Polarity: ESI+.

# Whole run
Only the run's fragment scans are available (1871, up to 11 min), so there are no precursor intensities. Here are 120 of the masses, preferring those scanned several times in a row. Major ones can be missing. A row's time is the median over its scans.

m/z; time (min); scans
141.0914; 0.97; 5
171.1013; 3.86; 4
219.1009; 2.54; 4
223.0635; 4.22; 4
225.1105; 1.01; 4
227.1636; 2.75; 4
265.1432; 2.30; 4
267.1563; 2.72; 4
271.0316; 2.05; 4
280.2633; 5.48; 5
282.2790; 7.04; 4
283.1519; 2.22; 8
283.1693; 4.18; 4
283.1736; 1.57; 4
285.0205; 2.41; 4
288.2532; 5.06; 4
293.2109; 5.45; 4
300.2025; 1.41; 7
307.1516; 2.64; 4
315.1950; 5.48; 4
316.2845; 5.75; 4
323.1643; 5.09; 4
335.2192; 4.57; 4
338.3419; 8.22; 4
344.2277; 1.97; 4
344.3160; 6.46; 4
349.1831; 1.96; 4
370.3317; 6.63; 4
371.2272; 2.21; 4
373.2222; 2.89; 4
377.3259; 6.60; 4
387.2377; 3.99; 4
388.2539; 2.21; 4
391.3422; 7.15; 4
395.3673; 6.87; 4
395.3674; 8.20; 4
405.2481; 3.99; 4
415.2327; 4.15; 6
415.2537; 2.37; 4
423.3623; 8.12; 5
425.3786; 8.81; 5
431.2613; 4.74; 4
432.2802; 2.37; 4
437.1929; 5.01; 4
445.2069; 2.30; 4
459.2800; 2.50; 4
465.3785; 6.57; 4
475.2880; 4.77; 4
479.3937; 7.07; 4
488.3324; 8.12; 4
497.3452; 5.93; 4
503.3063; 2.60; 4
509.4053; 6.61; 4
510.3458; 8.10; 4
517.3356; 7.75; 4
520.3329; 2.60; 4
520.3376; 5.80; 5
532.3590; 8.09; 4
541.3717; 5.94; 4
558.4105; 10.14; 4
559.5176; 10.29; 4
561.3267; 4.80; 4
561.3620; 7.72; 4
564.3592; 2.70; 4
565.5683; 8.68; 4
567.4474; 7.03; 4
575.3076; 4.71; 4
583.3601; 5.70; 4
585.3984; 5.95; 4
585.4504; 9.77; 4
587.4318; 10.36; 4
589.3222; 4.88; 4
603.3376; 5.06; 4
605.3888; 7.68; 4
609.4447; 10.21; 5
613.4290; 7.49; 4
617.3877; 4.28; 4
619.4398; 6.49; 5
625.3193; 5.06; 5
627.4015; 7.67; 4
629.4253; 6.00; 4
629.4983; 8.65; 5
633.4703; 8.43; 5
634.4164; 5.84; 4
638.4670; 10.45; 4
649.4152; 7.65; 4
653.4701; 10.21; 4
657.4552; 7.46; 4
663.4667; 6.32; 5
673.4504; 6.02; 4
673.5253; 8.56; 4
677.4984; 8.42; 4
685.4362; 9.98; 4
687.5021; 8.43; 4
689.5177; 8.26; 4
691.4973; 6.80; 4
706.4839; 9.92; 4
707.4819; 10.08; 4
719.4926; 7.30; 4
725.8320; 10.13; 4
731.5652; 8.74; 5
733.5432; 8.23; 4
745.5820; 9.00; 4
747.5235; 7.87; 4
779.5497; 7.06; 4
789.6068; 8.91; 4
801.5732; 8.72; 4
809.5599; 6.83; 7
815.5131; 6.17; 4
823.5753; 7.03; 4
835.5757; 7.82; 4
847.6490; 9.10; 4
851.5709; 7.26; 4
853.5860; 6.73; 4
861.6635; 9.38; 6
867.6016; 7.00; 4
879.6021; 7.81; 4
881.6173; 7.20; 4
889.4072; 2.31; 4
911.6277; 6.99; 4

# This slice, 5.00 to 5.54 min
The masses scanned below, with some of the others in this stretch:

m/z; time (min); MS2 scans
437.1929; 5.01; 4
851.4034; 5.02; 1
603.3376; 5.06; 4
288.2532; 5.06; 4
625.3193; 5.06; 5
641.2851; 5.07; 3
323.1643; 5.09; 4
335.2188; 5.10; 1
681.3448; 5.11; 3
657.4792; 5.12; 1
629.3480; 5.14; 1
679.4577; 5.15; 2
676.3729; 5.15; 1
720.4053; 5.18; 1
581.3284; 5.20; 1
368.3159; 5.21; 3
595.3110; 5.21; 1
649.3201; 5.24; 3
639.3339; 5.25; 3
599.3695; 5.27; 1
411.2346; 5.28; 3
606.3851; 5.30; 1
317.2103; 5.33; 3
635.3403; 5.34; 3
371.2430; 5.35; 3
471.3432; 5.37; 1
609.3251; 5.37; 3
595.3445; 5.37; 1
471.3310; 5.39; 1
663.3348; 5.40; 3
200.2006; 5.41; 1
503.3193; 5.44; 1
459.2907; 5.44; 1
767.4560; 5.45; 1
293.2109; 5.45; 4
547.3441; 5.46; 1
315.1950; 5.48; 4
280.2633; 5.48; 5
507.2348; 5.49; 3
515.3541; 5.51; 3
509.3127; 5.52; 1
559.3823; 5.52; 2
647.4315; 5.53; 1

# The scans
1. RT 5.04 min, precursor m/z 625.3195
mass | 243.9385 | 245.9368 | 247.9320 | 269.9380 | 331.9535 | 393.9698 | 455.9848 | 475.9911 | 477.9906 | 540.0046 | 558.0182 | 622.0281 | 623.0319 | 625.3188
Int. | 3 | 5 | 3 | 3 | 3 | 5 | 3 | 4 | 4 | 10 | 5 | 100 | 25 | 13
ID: Ion formula probably C30H50NaO12+. Another ion of the same compound would help confirm this. Much of the strong signal is not assigned to this ion.

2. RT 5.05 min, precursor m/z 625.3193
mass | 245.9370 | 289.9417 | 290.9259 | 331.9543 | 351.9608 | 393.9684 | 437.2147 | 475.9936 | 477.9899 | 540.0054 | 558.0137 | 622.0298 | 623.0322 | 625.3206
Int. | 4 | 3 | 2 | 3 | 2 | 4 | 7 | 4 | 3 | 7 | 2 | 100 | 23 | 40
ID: Ion formula probably C30H50NaO12+. Another ion of the same compound would help confirm this. Much of the strong signal is not assigned to this ion.

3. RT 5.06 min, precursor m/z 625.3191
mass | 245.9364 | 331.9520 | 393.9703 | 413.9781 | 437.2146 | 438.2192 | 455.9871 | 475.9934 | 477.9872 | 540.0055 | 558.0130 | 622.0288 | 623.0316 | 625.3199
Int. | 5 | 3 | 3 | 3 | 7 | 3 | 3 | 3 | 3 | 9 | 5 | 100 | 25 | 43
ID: Ion formula probably C30H50NaO12+. Another ion of the same compound would help confirm this. Much of the strong signal is not assigned to this ion.

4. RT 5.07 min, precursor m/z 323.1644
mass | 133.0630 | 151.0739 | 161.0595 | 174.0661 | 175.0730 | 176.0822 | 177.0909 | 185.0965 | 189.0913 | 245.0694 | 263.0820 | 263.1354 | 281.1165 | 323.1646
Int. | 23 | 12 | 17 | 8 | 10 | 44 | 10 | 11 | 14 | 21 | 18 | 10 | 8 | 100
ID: Ion formula probably C21H23O3+. This scan alone may not settle the call.

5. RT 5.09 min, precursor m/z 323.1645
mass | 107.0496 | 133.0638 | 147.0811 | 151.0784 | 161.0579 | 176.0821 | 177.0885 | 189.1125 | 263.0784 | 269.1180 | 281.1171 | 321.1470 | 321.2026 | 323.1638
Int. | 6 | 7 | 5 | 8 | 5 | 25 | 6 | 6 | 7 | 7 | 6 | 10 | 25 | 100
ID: Ion formula probably C21H23O3+. This scan alone may not settle the call.

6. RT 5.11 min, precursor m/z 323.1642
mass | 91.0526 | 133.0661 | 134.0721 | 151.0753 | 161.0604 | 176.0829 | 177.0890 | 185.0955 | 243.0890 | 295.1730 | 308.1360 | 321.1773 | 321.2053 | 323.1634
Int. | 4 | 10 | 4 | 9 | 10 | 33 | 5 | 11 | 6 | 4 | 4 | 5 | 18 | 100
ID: Ion formula probably C21H23O3+.

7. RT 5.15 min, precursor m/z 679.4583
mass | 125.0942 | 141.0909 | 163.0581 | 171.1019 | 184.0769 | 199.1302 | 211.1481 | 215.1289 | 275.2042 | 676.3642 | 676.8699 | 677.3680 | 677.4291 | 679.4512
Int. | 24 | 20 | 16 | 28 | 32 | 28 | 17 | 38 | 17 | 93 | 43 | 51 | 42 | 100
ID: Fragments with one fitting formula: 171.1019 C9H15O3+, 141.0909 C8H13O2+.

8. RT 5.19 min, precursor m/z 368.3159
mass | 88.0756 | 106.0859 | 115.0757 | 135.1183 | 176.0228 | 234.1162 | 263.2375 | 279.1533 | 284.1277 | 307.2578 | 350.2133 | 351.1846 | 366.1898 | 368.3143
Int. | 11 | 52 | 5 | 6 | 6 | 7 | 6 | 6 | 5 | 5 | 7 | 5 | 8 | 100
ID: Tentatively the lipid FA 18:2 amide of diethanolamine (C22H41NO3, [M+H]+).
Annotated peaks:
88.0756 C4H10NO+
106.0859 C4H12NO2+
115.0757 C6H11O2+
263.2375 C18H31O+
368.3143 precursor

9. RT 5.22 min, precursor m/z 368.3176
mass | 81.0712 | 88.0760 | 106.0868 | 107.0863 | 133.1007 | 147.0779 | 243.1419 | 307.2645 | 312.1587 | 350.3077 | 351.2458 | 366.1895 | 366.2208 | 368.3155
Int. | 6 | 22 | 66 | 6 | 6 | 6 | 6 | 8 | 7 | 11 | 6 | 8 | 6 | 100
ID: Tentatively the lipid FA 18:2 amide of diethanolamine (C22H41NO3, [M+H]+). This scan alone may not settle the call.
Annotated peaks:
88.0760 C4H10NO+
106.0868 C4H12NO2+
107.0863 C8H11+
133.1007 C10H13+
368.3155 precursor

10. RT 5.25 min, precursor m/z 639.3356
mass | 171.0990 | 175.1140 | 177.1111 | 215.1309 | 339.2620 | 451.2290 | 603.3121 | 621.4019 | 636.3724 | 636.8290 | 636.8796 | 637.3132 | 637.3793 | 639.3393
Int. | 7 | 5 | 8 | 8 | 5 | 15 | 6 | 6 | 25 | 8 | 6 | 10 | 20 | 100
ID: Neutral losses: 2 H2O to 603.3121.

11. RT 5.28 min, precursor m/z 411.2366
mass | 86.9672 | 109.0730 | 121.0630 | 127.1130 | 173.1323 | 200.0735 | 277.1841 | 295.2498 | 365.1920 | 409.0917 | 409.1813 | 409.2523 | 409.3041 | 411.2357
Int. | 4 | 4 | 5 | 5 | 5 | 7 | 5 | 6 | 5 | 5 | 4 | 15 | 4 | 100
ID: Ion formula probably C22H35O7+. This scan alone may not settle the call.

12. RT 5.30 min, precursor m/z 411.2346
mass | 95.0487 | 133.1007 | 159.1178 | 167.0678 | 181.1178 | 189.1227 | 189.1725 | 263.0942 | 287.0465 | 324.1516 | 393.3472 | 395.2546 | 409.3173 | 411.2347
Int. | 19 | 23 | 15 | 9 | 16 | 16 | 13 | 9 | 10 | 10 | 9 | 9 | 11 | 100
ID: Ion formula C20H36NaO7+; adduct and structure open. Another ion of the same compound would help confirm this.

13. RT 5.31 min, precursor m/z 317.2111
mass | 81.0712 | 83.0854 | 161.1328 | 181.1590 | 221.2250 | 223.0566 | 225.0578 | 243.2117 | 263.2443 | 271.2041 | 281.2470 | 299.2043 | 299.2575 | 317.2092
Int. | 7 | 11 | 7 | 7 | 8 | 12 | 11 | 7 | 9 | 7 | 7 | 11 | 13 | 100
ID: Ion formula C20H29O3+; adduct and structure open.

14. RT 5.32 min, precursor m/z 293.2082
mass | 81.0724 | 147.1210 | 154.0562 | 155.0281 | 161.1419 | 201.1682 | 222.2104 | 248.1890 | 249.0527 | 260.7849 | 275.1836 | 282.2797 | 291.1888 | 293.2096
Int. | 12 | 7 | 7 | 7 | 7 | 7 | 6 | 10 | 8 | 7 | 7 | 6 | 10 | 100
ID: Ion formula probably C16H30NaO3+. Another ion of the same compound would help confirm this.

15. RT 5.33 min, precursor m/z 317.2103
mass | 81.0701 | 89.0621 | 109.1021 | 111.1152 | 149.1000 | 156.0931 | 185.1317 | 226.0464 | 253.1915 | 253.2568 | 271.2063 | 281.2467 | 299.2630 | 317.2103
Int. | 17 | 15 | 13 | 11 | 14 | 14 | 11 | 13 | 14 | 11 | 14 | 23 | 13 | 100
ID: Ion formula probably C20H29O3+.

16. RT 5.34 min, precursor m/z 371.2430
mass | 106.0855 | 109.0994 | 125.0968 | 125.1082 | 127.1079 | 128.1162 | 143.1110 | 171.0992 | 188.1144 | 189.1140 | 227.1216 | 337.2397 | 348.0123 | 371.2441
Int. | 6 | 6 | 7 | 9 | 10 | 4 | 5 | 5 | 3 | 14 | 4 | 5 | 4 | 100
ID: Ion formula probably C20H35O6+. This scan alone may not settle the call.

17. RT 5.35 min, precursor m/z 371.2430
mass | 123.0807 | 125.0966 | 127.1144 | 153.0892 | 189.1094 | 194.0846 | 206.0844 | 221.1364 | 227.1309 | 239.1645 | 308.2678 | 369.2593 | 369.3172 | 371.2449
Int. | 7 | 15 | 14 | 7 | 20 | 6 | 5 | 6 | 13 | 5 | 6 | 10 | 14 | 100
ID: Fragments with one fitting formula: 125.0966 C8H13O+, 123.0807 C8H11O+.

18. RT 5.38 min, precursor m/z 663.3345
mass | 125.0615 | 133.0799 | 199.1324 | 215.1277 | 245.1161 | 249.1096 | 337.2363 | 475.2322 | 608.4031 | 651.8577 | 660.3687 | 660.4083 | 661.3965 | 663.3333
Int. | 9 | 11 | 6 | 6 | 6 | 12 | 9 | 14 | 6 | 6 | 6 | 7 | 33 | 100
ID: Ion formula probably C33H52NaO12+. This scan alone may not settle the call.

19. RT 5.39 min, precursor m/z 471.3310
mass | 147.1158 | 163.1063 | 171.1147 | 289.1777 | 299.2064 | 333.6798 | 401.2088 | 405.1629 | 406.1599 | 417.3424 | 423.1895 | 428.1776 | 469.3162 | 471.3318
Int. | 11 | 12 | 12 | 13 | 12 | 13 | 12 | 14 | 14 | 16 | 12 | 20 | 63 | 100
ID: Ion formula probably C26H47O7+.

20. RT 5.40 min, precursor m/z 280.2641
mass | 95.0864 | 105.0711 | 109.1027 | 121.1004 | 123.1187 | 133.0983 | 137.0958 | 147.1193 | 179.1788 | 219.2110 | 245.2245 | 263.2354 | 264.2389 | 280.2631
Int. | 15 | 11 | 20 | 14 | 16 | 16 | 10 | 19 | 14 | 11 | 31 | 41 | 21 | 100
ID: Ion formula C18H34NO+; adduct and structure open.

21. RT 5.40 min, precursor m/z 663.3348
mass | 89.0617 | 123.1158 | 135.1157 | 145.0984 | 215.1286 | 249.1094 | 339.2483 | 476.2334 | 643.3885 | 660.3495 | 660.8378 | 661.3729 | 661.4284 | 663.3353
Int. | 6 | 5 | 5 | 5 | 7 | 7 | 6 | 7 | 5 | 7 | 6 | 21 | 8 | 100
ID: Ion formula probably C33H52NaO12+. This scan alone may not settle the call.

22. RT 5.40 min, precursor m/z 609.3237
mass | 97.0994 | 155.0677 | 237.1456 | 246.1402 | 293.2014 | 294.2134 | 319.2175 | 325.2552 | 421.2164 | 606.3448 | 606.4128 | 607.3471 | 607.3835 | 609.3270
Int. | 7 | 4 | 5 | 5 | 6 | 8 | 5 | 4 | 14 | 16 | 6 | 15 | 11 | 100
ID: Ion formula probably C30H50NaO11+. Another ion of the same compound would help confirm this.

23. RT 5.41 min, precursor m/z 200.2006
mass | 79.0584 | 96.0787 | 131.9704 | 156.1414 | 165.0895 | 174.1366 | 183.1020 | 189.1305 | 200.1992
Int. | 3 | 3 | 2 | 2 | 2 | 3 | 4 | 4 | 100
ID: Ion formula probably C12H26NO+.

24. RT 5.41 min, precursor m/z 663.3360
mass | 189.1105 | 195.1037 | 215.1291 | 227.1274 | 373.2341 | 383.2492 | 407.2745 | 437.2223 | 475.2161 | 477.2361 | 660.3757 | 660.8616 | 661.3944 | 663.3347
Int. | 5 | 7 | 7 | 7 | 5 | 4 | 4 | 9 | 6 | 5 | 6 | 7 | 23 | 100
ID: Ion formula probably C33H52NaO12+. This scan alone may not settle the call.

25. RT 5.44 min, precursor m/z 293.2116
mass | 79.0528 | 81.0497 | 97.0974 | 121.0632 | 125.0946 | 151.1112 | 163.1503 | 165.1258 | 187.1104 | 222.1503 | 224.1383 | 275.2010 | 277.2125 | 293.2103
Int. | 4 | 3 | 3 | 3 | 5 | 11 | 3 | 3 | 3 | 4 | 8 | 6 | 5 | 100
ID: Ion formula C18H29O3+; adduct and structure open.

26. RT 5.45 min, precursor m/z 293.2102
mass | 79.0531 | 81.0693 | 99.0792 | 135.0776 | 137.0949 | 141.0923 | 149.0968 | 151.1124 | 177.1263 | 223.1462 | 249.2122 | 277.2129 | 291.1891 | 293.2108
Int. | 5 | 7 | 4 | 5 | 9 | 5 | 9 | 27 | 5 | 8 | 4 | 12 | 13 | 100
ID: Ion formula probably C18H29O3+.

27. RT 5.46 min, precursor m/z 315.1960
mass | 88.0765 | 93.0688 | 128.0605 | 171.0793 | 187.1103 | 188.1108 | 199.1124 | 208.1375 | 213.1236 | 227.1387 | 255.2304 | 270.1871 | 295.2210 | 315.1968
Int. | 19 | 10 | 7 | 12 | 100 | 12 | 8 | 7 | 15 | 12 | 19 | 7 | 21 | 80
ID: Ion formula C20H27O3+; adduct and structure open.

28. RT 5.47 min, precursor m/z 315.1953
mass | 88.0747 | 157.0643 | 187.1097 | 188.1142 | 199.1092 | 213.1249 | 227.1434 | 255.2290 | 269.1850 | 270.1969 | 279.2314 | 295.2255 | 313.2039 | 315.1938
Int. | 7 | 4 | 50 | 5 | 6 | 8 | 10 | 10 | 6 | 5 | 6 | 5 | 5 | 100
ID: Ion formula C20H27O3+; adduct and structure open.

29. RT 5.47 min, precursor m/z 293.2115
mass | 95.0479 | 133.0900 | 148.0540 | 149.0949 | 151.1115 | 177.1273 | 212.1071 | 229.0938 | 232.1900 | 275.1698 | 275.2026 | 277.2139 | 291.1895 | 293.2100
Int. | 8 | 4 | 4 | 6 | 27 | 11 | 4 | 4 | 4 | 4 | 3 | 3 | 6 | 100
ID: Ion formula probably C18H29O3+.

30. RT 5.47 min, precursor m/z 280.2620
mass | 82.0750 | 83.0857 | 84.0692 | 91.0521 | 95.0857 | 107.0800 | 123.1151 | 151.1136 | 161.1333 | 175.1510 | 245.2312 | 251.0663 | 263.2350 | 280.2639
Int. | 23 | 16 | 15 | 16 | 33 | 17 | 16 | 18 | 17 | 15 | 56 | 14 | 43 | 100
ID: Ion formula probably C18H34NO+. This scan alone may not settle the call. Much of the strong signal is not assigned to this ion.

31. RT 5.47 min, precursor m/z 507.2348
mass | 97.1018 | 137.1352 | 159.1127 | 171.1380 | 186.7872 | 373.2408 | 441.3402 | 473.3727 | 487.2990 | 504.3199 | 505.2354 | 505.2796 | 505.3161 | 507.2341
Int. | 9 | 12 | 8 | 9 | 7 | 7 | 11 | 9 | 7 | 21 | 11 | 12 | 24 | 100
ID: Fragments with one fitting formula: 171.1380 C10H19O2+, 159.1127 C7H15N2O2+, 97.1018 C7H13+.

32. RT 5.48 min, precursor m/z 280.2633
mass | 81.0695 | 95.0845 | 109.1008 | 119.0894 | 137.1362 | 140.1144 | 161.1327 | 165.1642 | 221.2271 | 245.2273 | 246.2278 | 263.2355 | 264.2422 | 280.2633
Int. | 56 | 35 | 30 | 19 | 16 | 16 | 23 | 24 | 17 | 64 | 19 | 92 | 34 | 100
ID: Tentatively the lipid FA 18:2 amide (C18H33NO, [M+H]+).

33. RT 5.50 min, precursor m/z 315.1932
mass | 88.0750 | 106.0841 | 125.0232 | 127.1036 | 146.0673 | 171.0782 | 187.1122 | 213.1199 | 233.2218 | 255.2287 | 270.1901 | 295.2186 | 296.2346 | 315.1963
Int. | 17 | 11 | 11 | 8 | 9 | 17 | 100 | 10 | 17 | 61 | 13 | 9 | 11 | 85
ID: Fragments with one fitting formula: 125.0232 C6H5O3+, 88.0750 C4H10NO+.

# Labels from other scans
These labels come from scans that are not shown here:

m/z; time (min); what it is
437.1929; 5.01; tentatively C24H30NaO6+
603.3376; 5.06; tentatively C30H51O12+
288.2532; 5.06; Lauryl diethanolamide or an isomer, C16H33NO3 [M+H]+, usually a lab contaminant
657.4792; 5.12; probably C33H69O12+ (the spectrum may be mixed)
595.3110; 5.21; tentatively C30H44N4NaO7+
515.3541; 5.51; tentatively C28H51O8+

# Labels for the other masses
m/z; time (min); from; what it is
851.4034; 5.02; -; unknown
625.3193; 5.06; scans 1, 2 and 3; tentatively C30H50NaO12+ (the spectrum may be mixed)
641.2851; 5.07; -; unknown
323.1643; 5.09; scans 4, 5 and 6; tentatively C21H23O3+
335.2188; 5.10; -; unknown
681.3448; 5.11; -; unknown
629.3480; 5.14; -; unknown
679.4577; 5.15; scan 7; unknown
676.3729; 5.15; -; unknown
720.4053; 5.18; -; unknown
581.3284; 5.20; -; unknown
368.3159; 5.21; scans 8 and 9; tentatively FA 18:2 amide of diethanolamine, C22H41NO3 [M+H]+, usually a lab contaminant
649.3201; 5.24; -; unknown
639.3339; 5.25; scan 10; unknown
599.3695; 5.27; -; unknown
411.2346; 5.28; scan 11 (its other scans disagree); tentatively C22H35O7+
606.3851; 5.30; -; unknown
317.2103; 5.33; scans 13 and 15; probably C20H29O3+
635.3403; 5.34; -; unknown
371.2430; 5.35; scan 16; tentatively C20H35O6+
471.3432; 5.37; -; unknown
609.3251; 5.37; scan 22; tentatively C30H50NaO11+
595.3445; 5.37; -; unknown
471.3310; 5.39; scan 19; tentatively C26H47O7+
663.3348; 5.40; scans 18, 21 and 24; tentatively C33H52NaO12+
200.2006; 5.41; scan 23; tentatively C12H26NO+
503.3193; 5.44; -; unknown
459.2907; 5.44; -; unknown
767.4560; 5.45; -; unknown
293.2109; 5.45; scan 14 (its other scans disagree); tentatively C16H30NaO3+
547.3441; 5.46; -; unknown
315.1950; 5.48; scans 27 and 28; probably C20H27O3+
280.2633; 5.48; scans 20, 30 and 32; tentatively FA 18:2 amide, C18H33NO [M+H]+
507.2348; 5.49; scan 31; unknown
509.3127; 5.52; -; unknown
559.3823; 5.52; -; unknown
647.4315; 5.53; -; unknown